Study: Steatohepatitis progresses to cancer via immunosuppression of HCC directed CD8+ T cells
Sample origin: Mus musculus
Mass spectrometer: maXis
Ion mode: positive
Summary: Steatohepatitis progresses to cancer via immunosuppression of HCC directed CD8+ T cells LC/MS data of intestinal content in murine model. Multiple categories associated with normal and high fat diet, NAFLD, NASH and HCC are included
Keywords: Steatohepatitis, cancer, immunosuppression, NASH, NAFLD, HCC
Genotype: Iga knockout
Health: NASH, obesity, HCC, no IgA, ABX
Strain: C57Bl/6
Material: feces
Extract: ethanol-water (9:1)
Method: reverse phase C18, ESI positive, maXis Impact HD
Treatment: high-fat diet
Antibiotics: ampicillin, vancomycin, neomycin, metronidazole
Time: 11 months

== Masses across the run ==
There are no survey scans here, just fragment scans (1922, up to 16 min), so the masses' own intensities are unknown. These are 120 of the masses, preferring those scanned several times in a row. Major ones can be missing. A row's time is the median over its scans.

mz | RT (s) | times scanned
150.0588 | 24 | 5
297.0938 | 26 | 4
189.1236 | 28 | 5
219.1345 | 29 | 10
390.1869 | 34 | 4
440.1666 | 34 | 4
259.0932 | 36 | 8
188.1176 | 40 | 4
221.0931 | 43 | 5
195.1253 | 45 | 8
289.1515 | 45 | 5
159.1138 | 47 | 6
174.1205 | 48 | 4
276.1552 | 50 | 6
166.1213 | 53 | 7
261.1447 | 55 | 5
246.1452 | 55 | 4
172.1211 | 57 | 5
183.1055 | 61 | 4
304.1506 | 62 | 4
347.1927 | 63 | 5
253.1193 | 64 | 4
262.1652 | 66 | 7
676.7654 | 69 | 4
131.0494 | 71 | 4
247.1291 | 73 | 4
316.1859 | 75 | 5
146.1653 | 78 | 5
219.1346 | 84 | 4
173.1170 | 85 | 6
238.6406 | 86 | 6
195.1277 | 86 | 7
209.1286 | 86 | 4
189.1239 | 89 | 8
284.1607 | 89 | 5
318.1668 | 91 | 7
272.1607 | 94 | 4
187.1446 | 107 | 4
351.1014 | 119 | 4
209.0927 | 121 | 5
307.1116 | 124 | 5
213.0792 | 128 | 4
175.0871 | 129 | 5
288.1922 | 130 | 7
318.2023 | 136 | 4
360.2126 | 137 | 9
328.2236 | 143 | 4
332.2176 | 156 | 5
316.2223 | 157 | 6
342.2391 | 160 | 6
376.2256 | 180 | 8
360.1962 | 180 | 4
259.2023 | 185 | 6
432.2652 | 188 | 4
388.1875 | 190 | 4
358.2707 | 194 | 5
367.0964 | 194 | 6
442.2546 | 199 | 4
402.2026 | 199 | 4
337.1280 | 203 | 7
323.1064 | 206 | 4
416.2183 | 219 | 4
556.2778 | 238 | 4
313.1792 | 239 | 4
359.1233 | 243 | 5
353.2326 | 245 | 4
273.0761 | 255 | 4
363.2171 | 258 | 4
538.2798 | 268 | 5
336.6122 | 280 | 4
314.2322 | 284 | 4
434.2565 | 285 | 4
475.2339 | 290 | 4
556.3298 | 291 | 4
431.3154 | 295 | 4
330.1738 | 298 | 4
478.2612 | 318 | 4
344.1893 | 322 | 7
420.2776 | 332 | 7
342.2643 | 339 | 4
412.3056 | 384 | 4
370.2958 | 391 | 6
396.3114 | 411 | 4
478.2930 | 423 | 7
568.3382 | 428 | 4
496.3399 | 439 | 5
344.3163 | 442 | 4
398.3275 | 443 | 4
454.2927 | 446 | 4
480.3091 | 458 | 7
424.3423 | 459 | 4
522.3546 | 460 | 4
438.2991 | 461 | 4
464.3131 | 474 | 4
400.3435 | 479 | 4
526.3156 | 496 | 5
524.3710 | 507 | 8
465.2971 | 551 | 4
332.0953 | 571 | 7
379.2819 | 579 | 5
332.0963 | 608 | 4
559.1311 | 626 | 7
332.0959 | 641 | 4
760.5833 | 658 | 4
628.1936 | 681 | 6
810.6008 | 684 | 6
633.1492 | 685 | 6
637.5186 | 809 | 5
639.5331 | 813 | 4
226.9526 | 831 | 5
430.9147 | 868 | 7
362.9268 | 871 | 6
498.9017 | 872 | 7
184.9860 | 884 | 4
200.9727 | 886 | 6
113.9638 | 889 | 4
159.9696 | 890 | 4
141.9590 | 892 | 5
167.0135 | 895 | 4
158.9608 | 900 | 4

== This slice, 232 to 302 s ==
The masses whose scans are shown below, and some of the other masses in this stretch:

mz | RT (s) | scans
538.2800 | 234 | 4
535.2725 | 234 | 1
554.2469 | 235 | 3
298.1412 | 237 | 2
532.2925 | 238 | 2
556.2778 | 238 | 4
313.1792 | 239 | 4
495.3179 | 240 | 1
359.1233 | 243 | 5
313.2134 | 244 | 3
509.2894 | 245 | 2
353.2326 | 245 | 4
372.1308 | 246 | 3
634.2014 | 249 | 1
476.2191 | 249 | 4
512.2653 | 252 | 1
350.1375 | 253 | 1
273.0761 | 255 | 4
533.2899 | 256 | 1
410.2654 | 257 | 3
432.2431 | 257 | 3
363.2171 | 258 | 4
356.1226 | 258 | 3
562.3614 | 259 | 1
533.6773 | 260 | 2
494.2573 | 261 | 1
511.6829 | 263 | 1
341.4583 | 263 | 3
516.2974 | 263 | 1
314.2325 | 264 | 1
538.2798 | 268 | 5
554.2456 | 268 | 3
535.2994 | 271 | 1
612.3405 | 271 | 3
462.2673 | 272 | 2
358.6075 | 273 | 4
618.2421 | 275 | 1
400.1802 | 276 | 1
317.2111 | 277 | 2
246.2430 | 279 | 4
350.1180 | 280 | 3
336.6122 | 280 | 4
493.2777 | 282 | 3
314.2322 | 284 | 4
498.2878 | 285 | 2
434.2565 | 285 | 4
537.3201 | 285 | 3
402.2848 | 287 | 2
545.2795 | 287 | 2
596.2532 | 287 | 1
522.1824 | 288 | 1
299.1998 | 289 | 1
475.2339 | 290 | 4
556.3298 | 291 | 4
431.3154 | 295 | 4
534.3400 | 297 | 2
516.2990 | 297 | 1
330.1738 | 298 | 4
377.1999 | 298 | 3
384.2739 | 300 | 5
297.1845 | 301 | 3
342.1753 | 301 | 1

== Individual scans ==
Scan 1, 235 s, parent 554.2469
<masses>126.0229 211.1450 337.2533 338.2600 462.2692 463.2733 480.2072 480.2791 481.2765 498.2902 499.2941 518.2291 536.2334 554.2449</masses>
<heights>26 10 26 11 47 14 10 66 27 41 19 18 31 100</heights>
Precursor loses H2O to 536.2334, 2 H2O to 518.2291. No confident formula. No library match.

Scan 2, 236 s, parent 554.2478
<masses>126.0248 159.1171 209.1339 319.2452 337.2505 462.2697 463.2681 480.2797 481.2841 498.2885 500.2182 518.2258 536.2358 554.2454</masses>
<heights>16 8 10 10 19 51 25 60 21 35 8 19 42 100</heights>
Precursor loses H2O to 536.2358, 2 H2O to 518.2258, 3 H2O to 500.2182. Small ions: 159.1171 C12H15+. No confident formula. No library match.

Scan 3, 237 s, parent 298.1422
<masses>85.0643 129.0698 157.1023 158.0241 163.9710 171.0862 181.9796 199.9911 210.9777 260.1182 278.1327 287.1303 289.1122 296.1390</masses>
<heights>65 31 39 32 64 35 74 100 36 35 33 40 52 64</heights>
No confident formula. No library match.

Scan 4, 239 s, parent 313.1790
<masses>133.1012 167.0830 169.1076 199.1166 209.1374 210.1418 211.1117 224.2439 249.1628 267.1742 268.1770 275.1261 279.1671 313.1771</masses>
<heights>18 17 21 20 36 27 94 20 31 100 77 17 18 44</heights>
Precursor loses CH2O2 to 267.1742, CH2O2 + H2O to 249.1628. No confident formula. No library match.

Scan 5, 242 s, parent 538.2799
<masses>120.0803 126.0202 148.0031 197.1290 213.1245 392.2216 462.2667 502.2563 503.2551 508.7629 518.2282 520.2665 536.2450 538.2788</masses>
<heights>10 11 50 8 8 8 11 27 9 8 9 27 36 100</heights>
Best ion formula, uncertain: C26H45NNaO7S+.
Fragment ions: 120.0803 C8H10N+; 213.1245 C13H18NaO+; 392.2216 C20H35NNaO3S+; 520.2665 C26H43NNaO6S+ loss of H2O; 538.2788 precursor

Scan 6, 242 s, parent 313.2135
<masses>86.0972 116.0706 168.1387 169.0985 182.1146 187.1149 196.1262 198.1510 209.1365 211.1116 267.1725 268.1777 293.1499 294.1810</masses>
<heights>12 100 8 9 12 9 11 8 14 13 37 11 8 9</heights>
Likely formula C16H28N2O4 ([M+H]+, ion C16H29N2O4+). Likely class: Carboxylic acids and derivatives. A better scan would help confirm this.
Fragment ions: 86.0972 C5H12N+; 116.0706 C5H10NO2+; 168.1387 C10H18NO+; 169.0985 C8H13N2O2+; 267.1725 C14H23N2O3+ loss of C2H6O

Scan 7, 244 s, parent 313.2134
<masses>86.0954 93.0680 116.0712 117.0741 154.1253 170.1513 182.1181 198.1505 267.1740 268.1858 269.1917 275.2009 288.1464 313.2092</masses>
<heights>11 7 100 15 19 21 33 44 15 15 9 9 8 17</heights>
Best ion formula, uncertain: C16H29N2O4+.
Fragment ions: 86.0954 C5H12N+; 116.0712 C5H10NO2+; 182.1181 C10H16NO2+; 198.1505 C11H20NO2+; 313.2092 precursor

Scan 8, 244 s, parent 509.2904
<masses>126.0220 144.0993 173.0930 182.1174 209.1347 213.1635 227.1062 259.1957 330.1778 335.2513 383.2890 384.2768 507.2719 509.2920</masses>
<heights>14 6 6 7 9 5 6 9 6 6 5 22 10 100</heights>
Likely formula C23H44N2O8S ([M+H]+, ion C23H45N2O8S+). A better scan would help confirm this.
Chance of each structure for C23H44N2O8S [M+H]+: 0.15 C[N+](C)(C)CC(CC(=O)[O-])OC(=O)CCCCCCCCCCCCC(=O)NCCS(=O)(=O)O (in silico); 0.85 none of these
Fragment ions: 126.0220 C2H8NO3S+; 173.0930 C7H13N2O3+; 182.1174 C10H16NO2+; 209.1347 C13H21S+; 213.1635 C16H21+; 383.2890 C21H39N2O4+; 384.2768 C21H38NO5+; 509.2920 precursor

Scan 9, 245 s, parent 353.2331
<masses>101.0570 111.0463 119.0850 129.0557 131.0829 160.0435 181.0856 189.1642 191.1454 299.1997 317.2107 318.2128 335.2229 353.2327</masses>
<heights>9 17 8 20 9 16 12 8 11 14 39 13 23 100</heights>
Likely formula C20H32O5 ([M+H]+, ion C20H33O5+).
Chance of each structure: 0.17 PGI2, CCCCCC(O)C=CC1C(O)CC2OC(=CCCCC(=O)O)CC21 as [M+H]+; 0.10 6-keto-PGF1a, CCCCCC(O)C=CC1C(O)CC(O)C1CC(=O)CCCCC(=O)O as [M+H-H2O]+; 0.73 none of these
Fragment ions: 119.0850 C9H11+; 129.0557 C6H9O3+; 181.0856 C10H13O3+; 189.1642 C14H21+; 299.1997 C20H27O2+ loss of 3 H2O; 317.2107 C20H29O3+ loss of 2 H2O; 335.2229 C20H31O4+ loss of H2O; 353.2327 precursor

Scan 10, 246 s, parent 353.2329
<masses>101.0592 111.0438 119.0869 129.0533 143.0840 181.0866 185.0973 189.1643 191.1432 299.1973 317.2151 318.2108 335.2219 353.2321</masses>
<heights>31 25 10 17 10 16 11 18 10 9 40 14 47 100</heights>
Likely formula C20H32O5 ([M+H]+, ion C20H33O5+).
Chance of each structure: 0.17 PGI2, CCCCCC(O)C=CC1C(O)CC2OC(=CCCCC(=O)O)CC21 as [M+H]+; 0.10 6-keto-PGF1a, CCCCCC(O)C=CC1C(O)CC(O)C1CC(=O)CCCCC(=O)O as [M+H-H2O]+; 0.73 none of these
Fragment ions: 101.0592 C5H9O2+; 111.0438 C6H7O2+; 119.0869 C9H11+; 129.0533 C6H9O3+; 143.0840 C11H11+; 181.0866 C10H13O3+; 185.0973 C13H13O+; 189.1643 C14H21+; 191.1432 C13H19O+; 299.1973 C20H27O2+ loss of 3 H2O; 335.2219 C20H31O4+ loss of H2O; 353.2321 precursor

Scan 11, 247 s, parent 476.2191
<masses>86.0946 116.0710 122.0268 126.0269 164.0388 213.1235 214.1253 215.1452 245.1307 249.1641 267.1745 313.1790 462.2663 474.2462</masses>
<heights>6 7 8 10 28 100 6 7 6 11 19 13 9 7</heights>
Small ions: 116.0710 C5H10NO2+, 86.0946 C5H12N+. No confident formula. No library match.

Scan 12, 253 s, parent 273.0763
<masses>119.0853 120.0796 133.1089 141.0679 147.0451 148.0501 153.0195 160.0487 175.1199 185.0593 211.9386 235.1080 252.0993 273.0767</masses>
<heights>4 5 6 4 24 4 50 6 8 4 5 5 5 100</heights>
Likely formula C15H12O5 ([M+H]+, ion C15H13O5+).
Chance of each structure for C15H12O5 [M+H]+: 0.06 Naringenin chalcone, O=C(C=Cc1ccc(O)cc1)c1c(O)cc(O)cc1O; 0.03 naringenin, O=C1CC(c2ccc(O)cc2)Oc2cc(O)cc(O)c21; 0.03 5,6-dihydroxy-2-(2-hydroxyphenyl)-2,3-dihydrochromen-4-one, O=C1CC(c2ccccc2O)Oc2ccc(O)c(O)c21; 0.88 none of these
Fragment ions: 147.0451 C9H7O2+; 153.0195 C7H5O4+; 185.0593 C12H9O2+ loss of C3H4O3; 273.0767 precursor

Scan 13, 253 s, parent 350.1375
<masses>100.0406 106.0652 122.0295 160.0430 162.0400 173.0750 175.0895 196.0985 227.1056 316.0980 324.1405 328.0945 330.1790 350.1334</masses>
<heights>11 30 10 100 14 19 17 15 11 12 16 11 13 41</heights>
Best ion formula, uncertain: C19H21NNaO4+. This ion alone may not settle the call. Some main peaks are unassigned, so the spectrum may be mixed.

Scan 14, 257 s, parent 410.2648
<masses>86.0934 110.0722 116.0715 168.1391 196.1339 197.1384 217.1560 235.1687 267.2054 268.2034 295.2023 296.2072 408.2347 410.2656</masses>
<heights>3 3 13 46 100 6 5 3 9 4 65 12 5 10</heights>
Likely formula C21H35N3O5 ([M+H]+, ion C21H36N3O5+).
Fragment ions: 116.0715 C5H10NO2+; 168.1391 C10H18NO+; 196.1339 C11H18NO2+; 217.1560 C10H21N2O3+; 267.2054 C15H27N2O2+; 295.2023 C16H27N2O3+; 410.2656 precursor

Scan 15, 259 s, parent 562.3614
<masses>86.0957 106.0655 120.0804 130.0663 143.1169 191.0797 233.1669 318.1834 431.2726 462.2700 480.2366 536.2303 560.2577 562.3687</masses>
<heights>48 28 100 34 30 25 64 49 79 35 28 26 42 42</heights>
Small ions: 106.0655 C7H8N+, 86.0957 C5H12N+. No confident formula. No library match.

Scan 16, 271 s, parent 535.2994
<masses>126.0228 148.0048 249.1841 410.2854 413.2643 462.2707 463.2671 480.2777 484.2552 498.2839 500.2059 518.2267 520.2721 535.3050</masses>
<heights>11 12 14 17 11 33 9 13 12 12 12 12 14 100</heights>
Best ion formula, uncertain: C25H47N2O8S+. A better scan would help confirm this.
Chance of each structure for C25H46N2O8S [M+H]+: 0.11 C[N+](C)(C)CC(CC(=O)[O-])OC(=O)CCCCCCCC=CCCCCCC(=O)NCCS(=O)(=O)O (in silico); 0.89 none of these
Fragment ions: 126.0228 C2H8NO3S+; 148.0048 C4H6NO3S+; 249.1841 C16H25O2+

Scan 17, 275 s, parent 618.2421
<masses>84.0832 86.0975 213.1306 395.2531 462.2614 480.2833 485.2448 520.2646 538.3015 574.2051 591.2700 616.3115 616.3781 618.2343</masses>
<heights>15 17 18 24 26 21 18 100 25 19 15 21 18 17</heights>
Best ion formula, uncertain: C26H45NNaO10S2+. A better scan would help confirm this.
Fragment ions: 86.0975 C5H12N+; 213.1306 C12H21OS+; 480.2833 C22H42NO10+; 485.2448 C21H41O10S+; 538.3015 C26H45NNaO9+ loss of OS2; 574.2051 C24H41NNaO9S2+ loss of C2H4O; 618.2343 precursor

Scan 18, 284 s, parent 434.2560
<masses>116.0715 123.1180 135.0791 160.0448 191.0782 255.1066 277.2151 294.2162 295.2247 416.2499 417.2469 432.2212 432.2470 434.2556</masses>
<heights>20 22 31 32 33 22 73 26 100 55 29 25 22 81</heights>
Small ions: 123.1180 C9H15+, 116.0715 C5H10NO2+. No confident formula. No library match.

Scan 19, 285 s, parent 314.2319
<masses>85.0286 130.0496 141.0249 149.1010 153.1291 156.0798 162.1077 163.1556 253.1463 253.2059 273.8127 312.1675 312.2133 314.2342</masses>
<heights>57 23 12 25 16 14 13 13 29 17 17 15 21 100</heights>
Best ion formula, uncertain: C17H32NO4+. A better scan would help confirm this. Some main peaks are unassigned, so the spectrum may be mixed.

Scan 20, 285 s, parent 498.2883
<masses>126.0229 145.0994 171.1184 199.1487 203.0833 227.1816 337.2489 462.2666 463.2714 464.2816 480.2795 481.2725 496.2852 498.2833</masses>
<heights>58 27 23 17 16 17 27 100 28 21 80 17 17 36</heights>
[M+H-H2O]+ of C26H45NO7S; a weak lead is Taurocholic acid, CC(CCC(=O)NCCS(=O)(=O)O)C1CCC2C3C(O)CC4CC(O)CCC4(C)C3CC(O)C12C or something close to it.
Fragment ions: 126.0229 C2H8NO3S+; 145.0994 C11H13+; 199.1487 C15H19+; 203.0833 C16H11+; 337.2489 C24H33O+; 462.2666 C26H40NO4S+ loss of 2 H2O; 480.2795 C26H42NO5S+ loss of H2O; 498.2833 precursor

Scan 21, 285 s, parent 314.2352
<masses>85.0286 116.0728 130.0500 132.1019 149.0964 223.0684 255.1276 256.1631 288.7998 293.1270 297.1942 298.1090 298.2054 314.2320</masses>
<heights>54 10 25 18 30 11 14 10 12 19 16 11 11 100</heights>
Best ion formula, uncertain: C17H32NO4+. A better scan would help confirm this.

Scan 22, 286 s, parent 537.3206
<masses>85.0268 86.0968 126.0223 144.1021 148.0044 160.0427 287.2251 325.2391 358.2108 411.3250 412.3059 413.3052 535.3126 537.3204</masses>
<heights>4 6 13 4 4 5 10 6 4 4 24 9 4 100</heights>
Likely formula C25H48N2O8S ([M+H]+, ion C25H49N2O8S+). Likely class: Fatty Acyls. A better scan would help confirm this.
Chance of each structure for C25H48N2O8S [M+H]+: 0.18 C[N+](C)(C)CC(CC(=O)[O-])OC(=O)CCCCCCCCCCCCCCC(=O)NCCS(=O)(=O)O (in silico); 0.82 none of these
Fragment ions: 85.0268 C4H5O2+; 86.0968 C5H12N+; 126.0223 C2H8NO3S+; 144.1021 C7H14NO2+; 160.0427 C6H10NO2S+; 325.2391 C19H33O4+; 411.3250 C23H43N2O4+; 412.3059 C23H42NO5+; 537.3204 precursor

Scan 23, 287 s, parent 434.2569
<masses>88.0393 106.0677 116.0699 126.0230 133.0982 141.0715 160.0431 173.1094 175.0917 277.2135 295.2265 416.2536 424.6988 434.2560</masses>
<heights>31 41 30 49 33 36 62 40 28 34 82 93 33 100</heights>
Small ions: 116.0699 C5H10NO2+, 88.0393 C3H6NO2+. No confident formula. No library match.

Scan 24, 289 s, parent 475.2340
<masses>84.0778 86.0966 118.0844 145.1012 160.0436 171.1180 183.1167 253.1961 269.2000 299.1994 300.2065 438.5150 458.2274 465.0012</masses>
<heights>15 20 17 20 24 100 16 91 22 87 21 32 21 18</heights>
Precursor loses C6H8O6 to 299.1994. Small ions: 86.0966 C5H12N+. Formula candidates: C27H31N4O4+ 0.15. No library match.

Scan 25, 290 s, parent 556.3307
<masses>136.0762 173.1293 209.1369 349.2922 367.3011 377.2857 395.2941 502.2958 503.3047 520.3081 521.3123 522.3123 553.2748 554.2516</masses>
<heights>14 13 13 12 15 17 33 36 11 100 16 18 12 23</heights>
Best ion formula, uncertain: C29H50NO7S+. Likely class: Steroids and steroid derivatives.
Fragment ions: 136.0762 C8H10NO+; 502.2958 C29H44NO4S+ loss of 3 H2O; 503.3047 C26H47O7S+ loss of C3H3N; 520.3081 C29H46NO5S+ loss of 2 H2O

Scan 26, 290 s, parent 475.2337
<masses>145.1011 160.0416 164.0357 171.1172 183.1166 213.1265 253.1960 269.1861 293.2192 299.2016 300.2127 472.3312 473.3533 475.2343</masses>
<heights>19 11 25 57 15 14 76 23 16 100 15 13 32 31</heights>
Best ion formula, uncertain: C26H35O8+.
Fragment ions: 145.1011 C11H13+; 171.1172 C13H15+; 183.1166 C14H15+; 213.1265 C15H17O+; 253.1960 C19H25+; 299.2016 C20H27O2+; 475.2343 precursor

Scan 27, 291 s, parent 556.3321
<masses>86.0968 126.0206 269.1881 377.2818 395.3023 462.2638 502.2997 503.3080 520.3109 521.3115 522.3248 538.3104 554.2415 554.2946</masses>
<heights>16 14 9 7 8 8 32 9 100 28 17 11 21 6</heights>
Best ion formula, uncertain: C29H50NO7S+. A better scan would help confirm this.
Fragment ions: 86.0968 C5H12N+; 126.0206 C2H8NO3S+; 269.1881 C19H25O+; 377.2818 C27H37O+; 395.3023 C20H43O7+; 502.2997 C29H44NO4S+ loss of 3 H2O; 503.3080 C26H47O7S+ loss of C3H3N; 520.3109 C29H46NO5S+ loss of 2 H2O

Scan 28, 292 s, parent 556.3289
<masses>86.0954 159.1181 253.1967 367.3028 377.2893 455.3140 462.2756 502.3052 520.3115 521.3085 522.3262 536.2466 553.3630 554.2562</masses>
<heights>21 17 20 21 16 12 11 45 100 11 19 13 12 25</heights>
Best ion formula, uncertain: C29H50NO7S+. Likely class: Steroids and steroid derivatives. A better scan would help confirm this.
Fragment ions: 86.0954 C5H12N+; 159.1181 C12H15+; 520.3115 C29H46NO5S+ loss of 2 H2O

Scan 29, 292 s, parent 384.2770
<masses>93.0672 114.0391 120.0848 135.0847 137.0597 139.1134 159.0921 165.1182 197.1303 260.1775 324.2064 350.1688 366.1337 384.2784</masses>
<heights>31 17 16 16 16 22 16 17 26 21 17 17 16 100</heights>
Best ion formula, uncertain: C21H38NO5+. A better scan would help confirm this. Some main peaks are unassigned, so the spectrum may be mixed.

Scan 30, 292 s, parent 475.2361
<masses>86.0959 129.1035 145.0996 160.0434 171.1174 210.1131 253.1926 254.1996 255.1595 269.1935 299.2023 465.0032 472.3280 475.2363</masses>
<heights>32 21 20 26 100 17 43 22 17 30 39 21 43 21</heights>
Precursor loses C6H8O6 to 299.2023. Small ions: 86.0959 C5H12N+. No confident formula. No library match.

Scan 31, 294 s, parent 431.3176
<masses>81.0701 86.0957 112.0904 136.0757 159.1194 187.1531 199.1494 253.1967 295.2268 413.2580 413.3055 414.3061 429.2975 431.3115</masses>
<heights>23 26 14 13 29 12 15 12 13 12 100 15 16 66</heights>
Precursor loses H2O to 413.3055. Small ions: 86.0957 C5H12N+, 81.0701 C6H9+. No confident formula. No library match.

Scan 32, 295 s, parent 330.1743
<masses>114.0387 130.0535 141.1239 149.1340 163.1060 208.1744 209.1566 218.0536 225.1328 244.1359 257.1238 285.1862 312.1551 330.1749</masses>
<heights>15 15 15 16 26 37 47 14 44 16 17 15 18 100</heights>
Best ion formula, uncertain: C16H28NO4S+. A better scan would help confirm this.

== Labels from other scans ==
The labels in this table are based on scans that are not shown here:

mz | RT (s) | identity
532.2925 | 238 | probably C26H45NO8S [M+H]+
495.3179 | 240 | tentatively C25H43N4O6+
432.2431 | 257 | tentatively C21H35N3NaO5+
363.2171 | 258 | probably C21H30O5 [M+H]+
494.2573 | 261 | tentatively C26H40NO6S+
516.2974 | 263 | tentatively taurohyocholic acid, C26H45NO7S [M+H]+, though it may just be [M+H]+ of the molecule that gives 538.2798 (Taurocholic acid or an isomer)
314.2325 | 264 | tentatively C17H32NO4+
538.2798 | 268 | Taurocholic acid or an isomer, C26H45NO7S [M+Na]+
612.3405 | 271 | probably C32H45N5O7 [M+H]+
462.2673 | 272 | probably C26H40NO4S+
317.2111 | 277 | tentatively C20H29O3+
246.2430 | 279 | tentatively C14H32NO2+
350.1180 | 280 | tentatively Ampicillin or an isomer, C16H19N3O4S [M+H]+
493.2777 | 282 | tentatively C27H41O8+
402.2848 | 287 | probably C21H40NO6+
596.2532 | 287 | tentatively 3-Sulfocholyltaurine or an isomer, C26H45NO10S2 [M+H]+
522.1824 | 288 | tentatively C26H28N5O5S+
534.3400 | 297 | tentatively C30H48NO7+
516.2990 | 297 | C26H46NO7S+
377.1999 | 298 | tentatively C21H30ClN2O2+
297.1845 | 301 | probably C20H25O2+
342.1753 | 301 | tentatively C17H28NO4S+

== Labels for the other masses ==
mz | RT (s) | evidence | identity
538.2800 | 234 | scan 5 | tentatively C26H45NNaO7S+
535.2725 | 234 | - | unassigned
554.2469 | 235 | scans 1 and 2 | unassigned
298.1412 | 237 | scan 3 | unassigned
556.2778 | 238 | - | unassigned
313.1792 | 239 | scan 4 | unassigned
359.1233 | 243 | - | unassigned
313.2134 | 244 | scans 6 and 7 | probably C16H28N2O4 [M+H]+
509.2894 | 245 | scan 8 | probably C23H44N2O8S [M+H]+
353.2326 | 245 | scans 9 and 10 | probably C20H32O5 [M+H]+
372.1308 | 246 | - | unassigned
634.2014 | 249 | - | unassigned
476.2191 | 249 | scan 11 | unassigned
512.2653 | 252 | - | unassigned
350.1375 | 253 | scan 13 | tentatively C19H21NNaO4+ (the spectrum may be mixed)
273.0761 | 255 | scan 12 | probably C15H12O5 [M+H]+
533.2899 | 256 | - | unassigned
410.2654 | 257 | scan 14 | probably C21H35N3O5 [M+H]+
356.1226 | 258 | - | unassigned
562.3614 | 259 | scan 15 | unassigned
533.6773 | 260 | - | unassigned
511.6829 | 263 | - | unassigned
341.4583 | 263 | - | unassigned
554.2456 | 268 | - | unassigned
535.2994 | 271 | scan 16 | tentatively C25H47N2O8S+
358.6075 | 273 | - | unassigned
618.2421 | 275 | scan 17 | tentatively C26H45NNaO10S2+
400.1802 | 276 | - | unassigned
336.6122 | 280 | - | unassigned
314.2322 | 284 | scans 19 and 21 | tentatively C17H32NO4+ (the spectrum may be mixed)
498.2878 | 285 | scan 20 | tentatively Taurocholic acid or an isomer, C26H45NO7S [M+H-H2O]+
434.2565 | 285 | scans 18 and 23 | unassigned
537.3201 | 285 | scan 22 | probably C25H48N2O8S [M+H]+
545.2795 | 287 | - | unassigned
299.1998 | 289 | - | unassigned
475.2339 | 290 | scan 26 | tentatively C26H35O8+
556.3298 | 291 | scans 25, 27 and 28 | tentatively C29H50NO7S+
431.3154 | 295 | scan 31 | unassigned
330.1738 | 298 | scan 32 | tentatively C16H28NO4S+
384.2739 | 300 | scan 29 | tentatively C21H38NO5+ (the spectrum may be mixed)